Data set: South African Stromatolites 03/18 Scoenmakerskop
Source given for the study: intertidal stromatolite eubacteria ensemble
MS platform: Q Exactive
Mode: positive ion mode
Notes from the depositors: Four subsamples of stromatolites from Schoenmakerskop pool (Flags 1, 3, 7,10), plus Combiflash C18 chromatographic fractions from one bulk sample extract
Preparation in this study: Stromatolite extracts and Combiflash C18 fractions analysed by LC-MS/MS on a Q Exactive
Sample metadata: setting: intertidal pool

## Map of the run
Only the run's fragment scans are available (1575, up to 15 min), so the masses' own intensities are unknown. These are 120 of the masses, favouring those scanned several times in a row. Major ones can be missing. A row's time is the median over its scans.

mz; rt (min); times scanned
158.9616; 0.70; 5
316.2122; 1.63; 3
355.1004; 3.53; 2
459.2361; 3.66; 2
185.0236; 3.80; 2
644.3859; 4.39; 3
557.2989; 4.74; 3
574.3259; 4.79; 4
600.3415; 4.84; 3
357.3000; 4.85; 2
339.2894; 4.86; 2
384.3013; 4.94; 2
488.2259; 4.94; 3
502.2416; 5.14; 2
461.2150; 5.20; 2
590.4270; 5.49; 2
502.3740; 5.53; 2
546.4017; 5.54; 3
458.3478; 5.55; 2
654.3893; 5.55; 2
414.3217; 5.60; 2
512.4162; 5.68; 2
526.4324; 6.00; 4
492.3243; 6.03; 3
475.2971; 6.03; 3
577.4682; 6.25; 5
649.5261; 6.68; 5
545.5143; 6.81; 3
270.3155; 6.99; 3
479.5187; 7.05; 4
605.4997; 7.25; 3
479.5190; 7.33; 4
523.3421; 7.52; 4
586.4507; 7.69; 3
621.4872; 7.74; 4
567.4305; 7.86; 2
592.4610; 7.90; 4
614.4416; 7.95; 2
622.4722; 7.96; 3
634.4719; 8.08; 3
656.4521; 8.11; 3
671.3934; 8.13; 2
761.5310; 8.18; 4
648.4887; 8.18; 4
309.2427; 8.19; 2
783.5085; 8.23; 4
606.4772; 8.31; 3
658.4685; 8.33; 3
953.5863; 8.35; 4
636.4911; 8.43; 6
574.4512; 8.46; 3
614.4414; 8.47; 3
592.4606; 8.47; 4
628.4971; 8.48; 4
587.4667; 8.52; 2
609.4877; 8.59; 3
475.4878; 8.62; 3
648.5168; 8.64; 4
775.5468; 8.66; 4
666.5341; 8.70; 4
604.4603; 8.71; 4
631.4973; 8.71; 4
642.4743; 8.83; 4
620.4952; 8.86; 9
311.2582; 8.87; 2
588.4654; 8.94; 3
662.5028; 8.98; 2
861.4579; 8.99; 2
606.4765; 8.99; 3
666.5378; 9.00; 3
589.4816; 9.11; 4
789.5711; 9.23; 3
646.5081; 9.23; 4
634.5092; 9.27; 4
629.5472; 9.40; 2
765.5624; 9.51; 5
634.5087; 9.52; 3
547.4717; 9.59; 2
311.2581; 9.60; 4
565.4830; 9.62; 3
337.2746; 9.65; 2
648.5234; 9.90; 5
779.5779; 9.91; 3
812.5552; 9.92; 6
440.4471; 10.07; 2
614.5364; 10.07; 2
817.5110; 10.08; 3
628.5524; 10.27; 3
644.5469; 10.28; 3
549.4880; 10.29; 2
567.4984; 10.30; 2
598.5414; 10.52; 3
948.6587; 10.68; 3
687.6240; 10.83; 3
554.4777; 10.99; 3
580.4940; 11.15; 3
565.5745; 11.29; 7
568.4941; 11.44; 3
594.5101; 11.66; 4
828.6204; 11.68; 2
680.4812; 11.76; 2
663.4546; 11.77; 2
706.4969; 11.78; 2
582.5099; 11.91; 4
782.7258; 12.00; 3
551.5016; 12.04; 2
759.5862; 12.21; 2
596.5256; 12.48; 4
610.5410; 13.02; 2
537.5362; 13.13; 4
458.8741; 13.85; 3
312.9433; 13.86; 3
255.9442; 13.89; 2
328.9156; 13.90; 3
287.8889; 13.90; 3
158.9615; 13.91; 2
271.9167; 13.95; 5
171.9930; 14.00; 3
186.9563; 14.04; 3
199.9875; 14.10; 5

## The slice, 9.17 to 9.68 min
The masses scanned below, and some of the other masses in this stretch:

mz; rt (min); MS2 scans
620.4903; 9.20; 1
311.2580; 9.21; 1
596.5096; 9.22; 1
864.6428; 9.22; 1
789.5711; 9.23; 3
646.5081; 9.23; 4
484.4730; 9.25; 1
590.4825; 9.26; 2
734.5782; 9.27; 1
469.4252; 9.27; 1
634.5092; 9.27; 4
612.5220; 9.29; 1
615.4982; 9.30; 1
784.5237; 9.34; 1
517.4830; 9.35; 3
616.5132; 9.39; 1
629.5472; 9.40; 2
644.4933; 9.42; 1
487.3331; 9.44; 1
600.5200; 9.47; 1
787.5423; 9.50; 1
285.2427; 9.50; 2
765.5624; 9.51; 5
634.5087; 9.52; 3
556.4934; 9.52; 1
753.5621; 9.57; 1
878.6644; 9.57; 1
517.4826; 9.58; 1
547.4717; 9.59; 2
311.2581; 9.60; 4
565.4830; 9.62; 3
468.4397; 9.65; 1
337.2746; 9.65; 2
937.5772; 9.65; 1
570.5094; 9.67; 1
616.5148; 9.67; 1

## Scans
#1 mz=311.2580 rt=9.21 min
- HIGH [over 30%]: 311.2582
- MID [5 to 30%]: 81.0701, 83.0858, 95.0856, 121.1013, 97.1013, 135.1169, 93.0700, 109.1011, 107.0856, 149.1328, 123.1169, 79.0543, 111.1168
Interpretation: Ion formula C19H35O3+; adduct and structure open. Likely class: Glycerolipids.
Peak formulas, by exact mass: 311.2582 C19H35O3+ (precursor); 149.1328 C11H17+; 135.1169 C10H15+; 111.1168 C8H15+; 109.1011 C8H13+; 107.0856 C8H11+; 97.1013 C7H13+; 95.0856 C7H11+; 93.0700 C7H9+; 83.0858 C6H11+; 81.0701 C6H9+; 79.0543 C6H7+

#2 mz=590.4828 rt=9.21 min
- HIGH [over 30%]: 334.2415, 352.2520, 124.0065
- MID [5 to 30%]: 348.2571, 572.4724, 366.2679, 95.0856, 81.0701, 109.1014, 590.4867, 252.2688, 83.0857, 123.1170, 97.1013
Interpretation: C33H67NO5S, [M+H]+: C(CCCCCCCC)CCCCCCC(O)C(CS(=O)(=O)O)NC(=O)CCCCCCCCCCCCCC or an isomer (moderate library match). Branching and double-bond position are not determined by this spectrum.
Peak formulas, by exact mass: 590.4867 C33H68NO5S+ (precursor); 572.4724 C33H66NO4S+ (loss of H2O); 366.2679 C18H40NO4S+; 352.2520 C17H38NO4S+; 348.2571 C18H38NO3S+; 334.2415 C17H36NO3S+; 252.2688 C17H34N+; 124.0065 C2H6NO3S+; 109.1014 C8H13+; 95.0856 C7H11+; 81.0701 C6H9+

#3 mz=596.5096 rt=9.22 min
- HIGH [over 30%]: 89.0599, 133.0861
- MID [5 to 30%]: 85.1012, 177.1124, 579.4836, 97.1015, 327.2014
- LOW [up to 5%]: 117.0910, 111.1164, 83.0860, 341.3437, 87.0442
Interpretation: [M+NH4]+ of C32H66O8; a weak lead is CCCCCCCCCCCCCCCCCCOCCOCCOCCOCCOCCOCCOCCO or something close to it. Likely class: Organooxygen compounds.
Peak formulas, by exact mass: 579.4836 C32H67O8+ (loss of NH3); 327.2014 C14H31O8+; 117.0910 C6H13O2+; 111.1164 C8H15+; 97.1015 C7H13+; 85.1012 C6H13+

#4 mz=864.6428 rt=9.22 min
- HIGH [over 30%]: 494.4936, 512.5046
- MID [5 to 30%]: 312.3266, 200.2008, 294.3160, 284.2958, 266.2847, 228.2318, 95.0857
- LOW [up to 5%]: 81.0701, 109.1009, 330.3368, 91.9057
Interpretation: Ion formula probably C46H90NO13+.
Peak formulas, by exact mass: 512.5046 C32H66NO3+; 494.4936 C32H64NO2+; 312.3266 C20H42NO+; 294.3160 C20H40N+; 284.2958 C18H38NO+; 266.2847 C18H36N+; 228.2318 C14H30NO+; 200.2008 C12H26NO+; 109.1009 C8H13+; 95.0857 C7H11+; 81.0701 C6H9+

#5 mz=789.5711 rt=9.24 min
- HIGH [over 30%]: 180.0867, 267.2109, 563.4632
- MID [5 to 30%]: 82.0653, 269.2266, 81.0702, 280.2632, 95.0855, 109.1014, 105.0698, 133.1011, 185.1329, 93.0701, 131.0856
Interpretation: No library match. No formula scored well. By mass alone: 133.1011 C10H13+, 131.0856 C10H11+, 109.1014 C8H13+, 105.0698 C8H9+, 95.0855 C7H11+, 93.0701 C7H9+, 82.0653 C5H8N+, 81.0702 C6H9+.

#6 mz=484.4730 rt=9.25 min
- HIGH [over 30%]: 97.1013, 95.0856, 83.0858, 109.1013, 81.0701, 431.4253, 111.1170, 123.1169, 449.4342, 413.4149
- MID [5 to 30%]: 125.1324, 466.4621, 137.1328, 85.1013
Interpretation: Ion formula C30H62NO3+; adduct and structure open. Likely class: Fatty Acyls.
Peak formulas, by exact mass: 466.4621 C30H60NO2+ (loss of H2O); 449.4342 C30H57O2+ (loss of H2O + NH3); 431.4253 C30H55O+ (loss of 2 H2O + NH3); 413.4149 C30H53+; 137.1328 C10H17+; 125.1324 C9H17+; 111.1170 C8H15+; 109.1013 C8H13+; 97.1013 C7H13+; 95.0856 C7H11+; 85.1013 C6H13+; 83.0858 C6H11+; 81.0701 C6H9+

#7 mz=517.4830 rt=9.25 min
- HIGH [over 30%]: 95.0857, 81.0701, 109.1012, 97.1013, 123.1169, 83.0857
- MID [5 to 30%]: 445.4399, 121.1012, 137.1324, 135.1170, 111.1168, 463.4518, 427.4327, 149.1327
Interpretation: C31H65O5+; most likely C31H64O5 as [M+H]+. No structure assigned. Likely class: Fatty Acyls.
Peak formulas, by exact mass: 463.4518 C31H59O2+ (loss of 3 H2O); 445.4399 C31H57O+; 149.1327 C11H17+; 137.1324 C10H17+; 135.1170 C10H15+; 111.1168 C8H15+; 109.1012 C8H13+; 97.1013 C7H13+; 95.0857 C7H11+; 83.0857 C6H11+; 81.0701 C6H9+

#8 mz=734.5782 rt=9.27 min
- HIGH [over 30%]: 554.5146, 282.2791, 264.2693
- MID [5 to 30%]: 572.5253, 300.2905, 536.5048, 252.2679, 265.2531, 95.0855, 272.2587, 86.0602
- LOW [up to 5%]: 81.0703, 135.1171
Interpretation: C40H80NO10+; most likely C40H79NO10 as [M+H]+. No structure assigned. Likely class: Sphingolipids.
Peak formulas, by exact mass: 572.5253 C34H70NO5+; 554.5146 C34H68NO4+; 536.5048 C34H66NO3+; 300.2905 C18H38NO2+; 282.2791 C18H36NO+; 272.2587 C16H34NO2+; 265.2531 C18H33O+; 264.2693 C18H34N+; 252.2679 C17H34N+; 95.0855 C7H11+; 86.0602 C4H8NO+; 81.0703 C6H9+

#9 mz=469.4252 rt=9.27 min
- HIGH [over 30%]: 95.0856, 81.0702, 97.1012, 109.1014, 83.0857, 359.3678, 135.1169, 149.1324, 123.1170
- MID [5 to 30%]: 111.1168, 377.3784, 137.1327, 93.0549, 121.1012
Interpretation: [M+H]+ of MG 26:1, C29H56O4.
Peak formulas, by exact mass: 377.3784 C26H49O+ (loss of C3H8O3); 359.3678 C26H47+; 149.1324 C11H17+; 137.1327 C10H17+; 135.1169 C10H15+; 111.1168 C8H15+; 109.1014 C8H13+; 97.1012 C7H13+; 95.0856 C7H11+; 93.0549 C3H9O3+; 83.0857 C6H11+; 81.0702 C6H9+

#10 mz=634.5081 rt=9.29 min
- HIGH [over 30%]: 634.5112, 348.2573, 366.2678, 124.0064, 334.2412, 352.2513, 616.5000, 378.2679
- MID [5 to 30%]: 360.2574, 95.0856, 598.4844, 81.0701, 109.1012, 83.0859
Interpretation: Ion formula probably C35H72NO6S+.
Peak formulas, by exact mass: 634.5112 C35H72NO6S+ (precursor); 616.5000 C35H70NO5S+ (loss of H2O); 378.2679 C19H40NO4S+; 366.2678 C18H40NO4S+; 360.2574 C19H38NO3S+; 352.2513 C17H38NO4S+; 348.2573 C18H38NO3S+; 334.2412 C17H36NO3S+; 124.0064 C2H6NO3S+; 109.1012 C8H13+; 95.0856 C7H11+; 83.0859 C6H11+; 81.0701 C6H9+

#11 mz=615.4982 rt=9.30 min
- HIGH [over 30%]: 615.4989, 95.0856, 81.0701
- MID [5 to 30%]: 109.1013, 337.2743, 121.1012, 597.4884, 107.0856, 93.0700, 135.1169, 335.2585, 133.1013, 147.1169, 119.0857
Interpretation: Ion formula C39H67O5+; adduct and structure open. Likely class: Glycerolipids.
Peak formulas, by exact mass: 615.4989 C39H67O5+ (precursor); 597.4884 C39H65O4+ (loss of H2O); 337.2743 C21H37O3+; 335.2585 C21H35O3+; 147.1169 C11H15+; 135.1169 C10H15+; 133.1013 C10H13+; 119.0857 C9H11+; 109.1013 C8H13+; 107.0856 C8H11+; 95.0856 C7H11+; 93.0700 C7H9+; 81.0701 C6H9+

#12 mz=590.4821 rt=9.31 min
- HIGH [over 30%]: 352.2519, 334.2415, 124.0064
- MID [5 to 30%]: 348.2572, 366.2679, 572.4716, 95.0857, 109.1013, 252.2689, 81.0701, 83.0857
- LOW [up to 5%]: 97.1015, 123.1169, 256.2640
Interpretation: [M+H]+ of C33H67NO5S; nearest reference C(CCCCCCCCC)CCCCCC(O)C(CS(=O)(=O)O)NC(=O)CCCCCCCCCCCCCC, or a close isomer. Branching and double-bond position are not determined by this spectrum.
Peak formulas, by exact mass: 572.4716 C33H66NO4S+ (loss of H2O); 366.2679 C18H40NO4S+; 352.2519 C17H38NO4S+; 348.2572 C18H38NO3S+; 334.2415 C17H36NO3S+; 256.2640 C16H34NO+; 252.2689 C17H34N+; 124.0064 C2H6NO3S+; 109.1013 C8H13+; 95.0857 C7H11+; 81.0701 C6H9+

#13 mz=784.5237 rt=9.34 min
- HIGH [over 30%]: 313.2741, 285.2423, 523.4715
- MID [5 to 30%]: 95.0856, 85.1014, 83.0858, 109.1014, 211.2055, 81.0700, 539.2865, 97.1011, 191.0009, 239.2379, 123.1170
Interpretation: Level 3: SQDG 14:0_16:0 | C39H74O12S | [M+NH4]+. Branching and the place of the chain on the backbone are not determined.
Peak formulas, by exact mass: 523.4715 C33H63O4+; 313.2741 C19H37O3+; 285.2423 C17H33O3+; 239.2379 C16H31O+; 211.2055 C14H27O+; 191.0009 C6H7O5S+; 109.1014 C8H13+; 97.1011 C7H13+; 95.0856 C7H11+; 85.1014 C6H13+; 83.0858 C6H11+; 81.0700 C6H9+

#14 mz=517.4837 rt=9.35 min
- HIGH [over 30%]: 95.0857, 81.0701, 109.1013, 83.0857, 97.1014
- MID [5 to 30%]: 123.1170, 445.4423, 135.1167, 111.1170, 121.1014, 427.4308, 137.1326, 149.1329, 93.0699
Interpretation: C31H65O5+; most likely C31H64O5 as [M+H]+. No structure assigned. Likely class: Fatty Acyls.
Peak formulas, by exact mass: 445.4423 C31H57O+; 427.4308 C31H55+; 149.1329 C11H17+; 137.1326 C10H17+; 135.1167 C10H15+; 111.1170 C8H15+; 109.1013 C8H13+; 97.1014 C7H13+; 95.0857 C7H11+; 93.0699 C7H9+; 83.0857 C6H11+; 81.0701 C6H9+

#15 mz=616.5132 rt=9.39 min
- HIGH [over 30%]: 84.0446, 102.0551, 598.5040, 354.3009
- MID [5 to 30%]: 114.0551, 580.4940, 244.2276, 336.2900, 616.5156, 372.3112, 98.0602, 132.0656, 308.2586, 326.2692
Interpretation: C35H70NO7+; most likely C35H69NO7 as [M+H]+. No structure assigned.
Peak formulas, by exact mass: 616.5156 C35H70NO7+ (precursor); 598.5040 C35H68NO6+ (loss of H2O); 580.4940 C35H66NO5+ (loss of 2 H2O); 372.3112 C21H42NO4+; 354.3009 C21H40NO3+; 336.2900 C21H38NO2+; 326.2692 C19H36NO3+; 308.2586 C19H34NO2+; 244.2276 C14H30NO2+; 132.0656 C5H10NO3+; 114.0551 C5H8NO2+; 102.0551 C4H8NO2+; 98.0602 C5H8NO+; 84.0446 C4H6NO+

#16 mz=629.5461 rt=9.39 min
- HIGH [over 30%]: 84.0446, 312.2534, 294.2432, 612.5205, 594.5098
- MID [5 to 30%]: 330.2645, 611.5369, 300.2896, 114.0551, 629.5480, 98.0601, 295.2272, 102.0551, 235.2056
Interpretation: C36H73N2O6+; most likely C36H72N2O6 as [M+H]+. No structure assigned.
Peak formulas, by exact mass: 629.5480 C36H73N2O6+ (precursor); 612.5205 C36H70NO6+ (loss of NH3); 611.5369 C36H71N2O5+ (loss of H2O); 594.5098 C36H68NO5+ (loss of H2O + NH3); 330.2645 C18H36NO4+; 312.2534 C18H34NO3+; 300.2896 C18H38NO2+; 295.2272 C18H31O3+; 294.2432 C18H32NO2+; 235.2056 C16H27O+; 114.0551 C5H8NO2+; 102.0551 C4H8NO2+; 98.0601 C5H8NO+; 84.0446 C4H6NO+

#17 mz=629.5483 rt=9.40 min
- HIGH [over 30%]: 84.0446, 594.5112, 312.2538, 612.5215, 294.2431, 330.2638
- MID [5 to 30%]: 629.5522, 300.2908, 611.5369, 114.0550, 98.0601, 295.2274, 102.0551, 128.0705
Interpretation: C36H73N2O6+; most likely C36H72N2O6 as [M+H]+. No structure assigned.
Peak formulas, by exact mass: 629.5522 C36H73N2O6+ (precursor); 612.5215 C36H70NO6+ (loss of NH3); 611.5369 C36H71N2O5+ (loss of H2O); 594.5112 C36H68NO5+ (loss of H2O + NH3); 330.2638 C18H36NO4+; 312.2538 C18H34NO3+; 300.2908 C18H38NO2+; 295.2274 C18H31O3+; 294.2431 C18H32NO2+; 128.0705 C6H10NO2+; 114.0550 C5H8NO2+; 102.0551 C4H8NO2+; 98.0601 C5H8NO+; 84.0446 C4H6NO+

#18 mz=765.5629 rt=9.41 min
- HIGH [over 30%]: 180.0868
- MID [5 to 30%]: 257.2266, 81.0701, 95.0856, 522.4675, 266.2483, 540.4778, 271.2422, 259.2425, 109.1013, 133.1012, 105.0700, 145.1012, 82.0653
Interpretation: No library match. No formula scored well. By mass alone: 145.1012 C11H13+, 133.1012 C10H13+, 109.1013 C8H13+, 105.0700 C8H9+, 95.0856 C7H11+, 82.0653 C5H8N+, 81.0701 C6H9+.

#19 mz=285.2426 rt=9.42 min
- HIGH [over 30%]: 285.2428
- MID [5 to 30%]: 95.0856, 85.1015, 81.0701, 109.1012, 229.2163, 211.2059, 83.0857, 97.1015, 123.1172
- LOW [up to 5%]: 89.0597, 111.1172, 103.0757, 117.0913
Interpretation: Ion formula C17H33O3+; adduct and structure open.
Peak formulas, by exact mass: 285.2428 C17H33O3+ (precursor); 229.2163 C14H29O2+ (loss of C3H4O); 211.2059 C14H27O+ (loss of C3H6O2); 117.0913 C6H13O2+; 111.1172 C8H15+; 109.1012 C8H13+; 103.0757 C5H11O2+; 97.1015 C7H13+; 95.0856 C7H11+; 85.1015 C6H13+; 83.0857 C6H11+; 81.0701 C6H9+

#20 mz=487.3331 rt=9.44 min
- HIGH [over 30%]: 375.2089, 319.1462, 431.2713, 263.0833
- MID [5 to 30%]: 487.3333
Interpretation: C30H48O3P+; most likely C30H47O3P as [M+H]+. No structure assigned. Likely class: Benzene and substituted derivatives.
Structure candidates for C30H47O3P [M+H]+, most likely first: CCP(=O)(Oc1ccc(C(C)(C)C)cc1C(C)(C)C)Oc1ccc(C(C)(C)C)cc1C(C)(C)C (in silico): 0.08; bis(2,4-ditert-butyl-6-methylphenyl) hydrogen phosphite, Cc1cc(C(C)(C)C)cc(C(C)(C)C)c1OP(O)Oc1c(C)cc(C(C)(C)C)cc1C(C)(C)C: 0.06; bis(2,4-ditert-butylphenyl) ethyl phosphite, CCOP(Oc1ccc(C(C)(C)C)cc1C(C)(C)C)Oc1ccc(C(C)(C)C)cc1C(C)(C)C: 0.04; bis(2,6-ditert-butyl-4-methylphenyl) hydrogen phosphite, Cc1cc(C(C)(C)C)c(OP(O)Oc2c(C(C)(C)C)cc(C)cc2C(C)(C)C)c(C(C)(C)C)c1: 0.04; other: 0.78
Peak formulas, by exact mass: 487.3333 C30H48O3P+ (precursor); 431.2713 C26H40O3P+ (loss of C4H8); 375.2089 C22H32O3P+; 319.1462 C18H24O3P+; 263.0833 C14H16O3P+

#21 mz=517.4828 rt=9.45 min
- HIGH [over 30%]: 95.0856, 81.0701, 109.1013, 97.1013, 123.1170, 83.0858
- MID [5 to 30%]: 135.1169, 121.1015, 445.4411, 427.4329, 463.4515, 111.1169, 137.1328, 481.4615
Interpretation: C31H65O5+; most likely C31H64O5 as [M+H]+. No structure assigned. Likely class: Fatty Acyls.
Peak formulas, by exact mass: 481.4615 C31H61O3+ (loss of 2 H2O); 463.4515 C31H59O2+ (loss of 3 H2O); 445.4411 C31H57O+; 137.1328 C10H17+; 135.1169 C10H15+; 111.1169 C8H15+; 109.1013 C8H13+; 97.1013 C7H13+; 95.0856 C7H11+; 83.0858 C6H11+; 81.0701 C6H9+

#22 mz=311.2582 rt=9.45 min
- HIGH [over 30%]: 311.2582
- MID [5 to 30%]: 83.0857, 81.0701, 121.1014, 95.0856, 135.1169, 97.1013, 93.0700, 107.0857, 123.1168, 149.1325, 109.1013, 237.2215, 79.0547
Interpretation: Ion formula C19H35O3+; adduct and structure open. Likely class: Glycerolipids.
Peak formulas, by exact mass: 311.2582 C19H35O3+ (precursor); 237.2215 C16H29O+ (loss of C3H6O2); 149.1325 C11H17+; 135.1169 C10H15+; 109.1013 C8H13+; 107.0857 C8H11+; 97.1013 C7H13+; 95.0856 C7H11+; 93.0700 C7H9+; 83.0857 C6H11+; 81.0701 C6H9+; 79.0547 C6H7+

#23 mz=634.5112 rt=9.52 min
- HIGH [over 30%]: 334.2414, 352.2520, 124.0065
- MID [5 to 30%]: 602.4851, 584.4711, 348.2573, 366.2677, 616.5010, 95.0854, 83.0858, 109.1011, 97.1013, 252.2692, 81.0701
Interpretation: C35H72NO6S+; most likely C35H71NO6S as [M+H]+. No structure assigned. Likely class: Fatty Acyls.
Structure candidates for C35H71NO6S [M+H]+, most likely first: CCCCCCCCCCCCCCCCC(O)C(=O)NC(CS(=O)(=O)O)C(O)CCCCCCCCCCCCCC: 0.20; other: 0.80
Peak formulas, by exact mass: 584.4711 C34H66NO4S+; 366.2677 C18H40NO4S+; 352.2520 C17H38NO4S+; 348.2573 C18H38NO3S+; 334.2414 C17H36NO3S+; 252.2692 C17H34N+; 124.0065 C2H6NO3S+; 109.1011 C8H13+; 97.1013 C7H13+; 95.0854 C7H11+; 83.0858 C6H11+; 81.0701 C6H9+

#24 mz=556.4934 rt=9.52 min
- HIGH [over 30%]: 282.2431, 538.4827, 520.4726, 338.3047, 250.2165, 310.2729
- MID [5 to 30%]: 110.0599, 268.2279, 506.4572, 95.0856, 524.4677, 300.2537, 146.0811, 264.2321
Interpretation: C33H66NO5+; most likely C33H65NO5 as [M+H]+. No structure assigned.
Peak formulas, by exact mass: 538.4827 C33H64NO4+ (loss of H2O); 524.4677 C32H62NO4+ (loss of CH4O); 520.4726 C33H62NO3+ (loss of 2 H2O); 506.4572 C32H60NO3+; 338.3047 C21H40NO2+; 300.2537 C17H34NO3+; 282.2431 C17H32NO2+; 268.2279 C16H30NO2+; 264.2321 C17H30NO+; 250.2165 C16H28NO+; 146.0811 C6H12NO3+; 110.0599 C6H8NO+; 95.0856 C7H11+

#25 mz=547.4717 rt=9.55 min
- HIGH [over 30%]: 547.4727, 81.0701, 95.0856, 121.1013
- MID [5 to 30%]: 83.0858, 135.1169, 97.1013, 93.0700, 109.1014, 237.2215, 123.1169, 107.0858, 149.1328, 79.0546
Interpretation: Ion formula C35H63O4+; adduct and structure open. Likely class: Glycerolipids.
Peak formulas, by exact mass: 547.4727 C35H63O4+ (precursor); 237.2215 C16H29O+; 149.1328 C11H17+; 135.1169 C10H15+; 109.1014 C8H13+; 107.0858 C8H11+; 97.1013 C7H13+; 95.0856 C7H11+; 93.0700 C7H9+; 83.0858 C6H11+; 81.0701 C6H9+; 79.0546 C6H7+

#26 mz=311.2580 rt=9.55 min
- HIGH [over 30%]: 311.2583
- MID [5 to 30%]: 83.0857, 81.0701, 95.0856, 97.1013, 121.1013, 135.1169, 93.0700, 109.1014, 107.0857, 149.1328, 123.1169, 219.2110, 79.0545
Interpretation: Ion formula C19H35O3+; adduct and structure open. Likely class: Glycerolipids.
Peak formulas, by exact mass: 311.2583 C19H35O3+ (precursor); 219.2110 C16H27+ (loss of C3H8O3); 149.1328 C11H17+; 135.1169 C10H15+; 109.1014 C8H13+; 107.0857 C8H11+; 97.1013 C7H13+; 95.0856 C7H11+; 93.0700 C7H9+; 83.0857 C6H11+; 81.0701 C6H9+; 79.0545 C6H7+

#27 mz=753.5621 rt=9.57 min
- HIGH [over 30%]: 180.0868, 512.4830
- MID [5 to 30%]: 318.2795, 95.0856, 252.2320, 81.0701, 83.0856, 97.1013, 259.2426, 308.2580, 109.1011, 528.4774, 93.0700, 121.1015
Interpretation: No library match. Ranked ion formulas (unconfirmed): C42H77N2O9+ 0.82. The first would be C42H76N2O9 as [M+H]+. Under C42H77N2O9+: fragments: 528.4774 C35H62NO2+, 512.4830 C35H62NO+, 318.2795 C21H36NO+, 308.2580 C19H34NO2+, 259.2426 C19H31+, 252.2320 C16H30NO+, 180.0868 C6H14NO5+, 109.1011 C8H13+, 97.1013 C7H13+, 95.0856 C7H11+, 93.0700 C7H9+, 83.0856 C6H11+, 81.0701 C6H9+.

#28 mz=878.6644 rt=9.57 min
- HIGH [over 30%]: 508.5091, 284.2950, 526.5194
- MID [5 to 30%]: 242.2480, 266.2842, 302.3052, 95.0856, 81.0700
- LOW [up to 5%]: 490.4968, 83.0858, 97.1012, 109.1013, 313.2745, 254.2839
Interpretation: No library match. No formula scored well. By mass alone: 95.0856 C7H11+, 81.0700 C6H9+.

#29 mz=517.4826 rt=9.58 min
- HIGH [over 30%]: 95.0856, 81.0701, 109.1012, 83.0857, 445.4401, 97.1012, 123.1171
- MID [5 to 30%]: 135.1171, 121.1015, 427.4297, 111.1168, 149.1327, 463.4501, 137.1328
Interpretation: C31H65O5+; most likely C31H64O5 as [M+H]+. No structure assigned. Likely class: Fatty Acyls.
Peak formulas, by exact mass: 463.4501 C31H59O2+ (loss of 3 H2O); 445.4401 C31H57O+; 427.4297 C31H55+; 149.1327 C11H17+; 137.1328 C10H17+; 135.1171 C10H15+; 111.1168 C8H15+; 109.1012 C8H13+; 97.1012 C7H13+; 95.0856 C7H11+; 83.0857 C6H11+; 81.0701 C6H9+

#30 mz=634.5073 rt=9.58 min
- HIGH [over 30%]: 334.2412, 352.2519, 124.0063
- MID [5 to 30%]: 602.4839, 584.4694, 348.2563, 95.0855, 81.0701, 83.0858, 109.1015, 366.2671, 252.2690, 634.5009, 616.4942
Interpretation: C35H72NO6S+; most likely C35H71NO6S as [M+H]+. No structure assigned. Likely class: Fatty Acyls.
Structure candidates for C35H71NO6S [M+H]+, most likely first: CCCCCCCCCCCCCCCCC(O)C(=O)NC(CS(=O)(=O)O)C(O)CCCCCCCCCCCCCC: 0.20; other: 0.80
Peak formulas, by exact mass: 634.5009 C35H72NO6S+ (precursor); 602.4839 C34H68NO5S+ (loss of CH4O); 584.4694 C34H66NO4S+; 366.2671 C18H40NO4S+; 352.2519 C17H38NO4S+; 348.2563 C18H38NO3S+; 334.2412 C17H36NO3S+; 252.2690 C17H34N+; 124.0063 C2H6NO3S+; 109.1015 C8H13+; 95.0855 C7H11+; 83.0858 C6H11+; 81.0701 C6H9+

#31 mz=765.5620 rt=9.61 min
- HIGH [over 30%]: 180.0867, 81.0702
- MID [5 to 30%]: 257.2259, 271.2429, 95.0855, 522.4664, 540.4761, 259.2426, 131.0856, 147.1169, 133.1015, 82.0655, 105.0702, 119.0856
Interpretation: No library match. No formula scored well. By mass alone: 147.1169 C11H15+, 133.1015 C10H13+, 131.0856 C10H11+, 119.0856 C9H11+, 105.0702 C8H9+, 95.0855 C7H11+, 82.0655 C5H8N+, 81.0702 C6H9+.

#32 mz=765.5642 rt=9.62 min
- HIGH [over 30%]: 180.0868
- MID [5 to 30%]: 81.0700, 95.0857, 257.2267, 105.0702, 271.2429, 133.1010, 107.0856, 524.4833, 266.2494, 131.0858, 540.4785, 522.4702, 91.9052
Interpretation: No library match. No formula scored well. By mass alone: 133.1010 C10H13+, 131.0858 C10H11+, 107.0856 C8H11+, 105.0702 C8H9+, 95.0857 C7H11+, 81.0700 C6H9+.

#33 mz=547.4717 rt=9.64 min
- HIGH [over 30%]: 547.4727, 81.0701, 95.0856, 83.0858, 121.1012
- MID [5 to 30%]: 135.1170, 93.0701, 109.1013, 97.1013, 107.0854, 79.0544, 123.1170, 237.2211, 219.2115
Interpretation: Ion formula C35H63O4+; adduct and structure open. Likely class: Glycerolipids.
Peak formulas, by exact mass: 547.4727 C35H63O4+ (precursor); 237.2211 C16H29O+; 219.2115 C16H27+; 135.1170 C10H15+; 109.1013 C8H13+; 107.0854 C8H11+; 97.1013 C7H13+; 95.0856 C7H11+; 93.0701 C7H9+; 83.0858 C6H11+; 81.0701 C6H9+; 79.0544 C6H7+

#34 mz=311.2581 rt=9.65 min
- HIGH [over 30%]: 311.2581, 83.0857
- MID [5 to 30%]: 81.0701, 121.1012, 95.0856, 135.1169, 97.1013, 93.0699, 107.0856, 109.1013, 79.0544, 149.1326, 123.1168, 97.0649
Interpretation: Ion formula C19H35O3+; adduct and structure open. Likely class: Glycerolipids.
Peak formulas, by exact mass: 311.2581 C19H35O3+ (precursor); 149.1326 C11H17+; 135.1169 C10H15+; 109.1013 C8H13+; 107.0856 C8H11+; 97.1013 C7H13+; 97.0649 C6H9O+; 95.0856 C7H11+; 93.0699 C7H9+; 83.0857 C6H11+; 81.0701 C6H9+; 79.0544 C6H7+

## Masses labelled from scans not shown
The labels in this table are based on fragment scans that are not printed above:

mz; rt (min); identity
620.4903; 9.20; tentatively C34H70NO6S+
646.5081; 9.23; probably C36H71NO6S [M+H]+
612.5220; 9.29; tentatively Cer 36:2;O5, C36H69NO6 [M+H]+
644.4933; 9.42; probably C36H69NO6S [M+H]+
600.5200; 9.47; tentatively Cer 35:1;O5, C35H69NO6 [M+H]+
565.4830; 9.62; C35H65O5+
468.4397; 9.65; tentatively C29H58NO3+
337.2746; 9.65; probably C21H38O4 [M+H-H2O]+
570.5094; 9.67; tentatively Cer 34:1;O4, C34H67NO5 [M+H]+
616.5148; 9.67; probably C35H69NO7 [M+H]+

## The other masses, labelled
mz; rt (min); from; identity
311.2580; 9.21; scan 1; C19H35O3+
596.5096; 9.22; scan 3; tentatively CCCCCCCCCCCCCCCCCCOCCOCCOCCOCCOCCOCCOCCO or an isomer, C32H66O8 [M+NH4]+, usually a lab contaminant
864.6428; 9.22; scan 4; tentatively C46H90NO13+
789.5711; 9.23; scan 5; unknown
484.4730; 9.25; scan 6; C30H62NO3+
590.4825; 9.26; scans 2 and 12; tentatively CCCCCCCCCCCCCCCC(O)C(CS(=O)(=O)O)NC(=O)CCCCCCCCCCCCCC or an isomer, C33H67NO5S [M+H]+
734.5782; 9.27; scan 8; probably C40H79NO10 [M+H]+
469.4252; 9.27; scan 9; MG 26:1, C29H56O4 [M+H]+
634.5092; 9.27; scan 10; tentatively C35H72NO6S+
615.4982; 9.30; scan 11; C39H67O5+
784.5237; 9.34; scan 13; SQDG 14:0_16:0, C39H74O12S [M+NH4]+
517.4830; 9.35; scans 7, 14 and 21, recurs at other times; probably C31H64O5 [M+H]+ (perhaps background, or a peak's tail)
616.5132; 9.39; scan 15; probably C35H69NO7 [M+H]+
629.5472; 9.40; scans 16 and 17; probably C36H72N2O6 [M+H]+
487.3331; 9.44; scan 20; probably C30H47O3P [M+H]+
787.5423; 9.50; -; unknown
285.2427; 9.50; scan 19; C17H33O3+
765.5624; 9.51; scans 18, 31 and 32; unknown
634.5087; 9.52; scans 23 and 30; probably C35H71NO6S [M+H]+
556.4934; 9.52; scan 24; probably C33H65NO5 [M+H]+
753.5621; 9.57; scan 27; unknown
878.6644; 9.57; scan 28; unknown
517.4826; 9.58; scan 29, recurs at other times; probably C31H64O5 [M+H]+ (perhaps background, or a peak's tail)
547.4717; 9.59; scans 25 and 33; C35H63O4+
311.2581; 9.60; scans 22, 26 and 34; C19H35O3+
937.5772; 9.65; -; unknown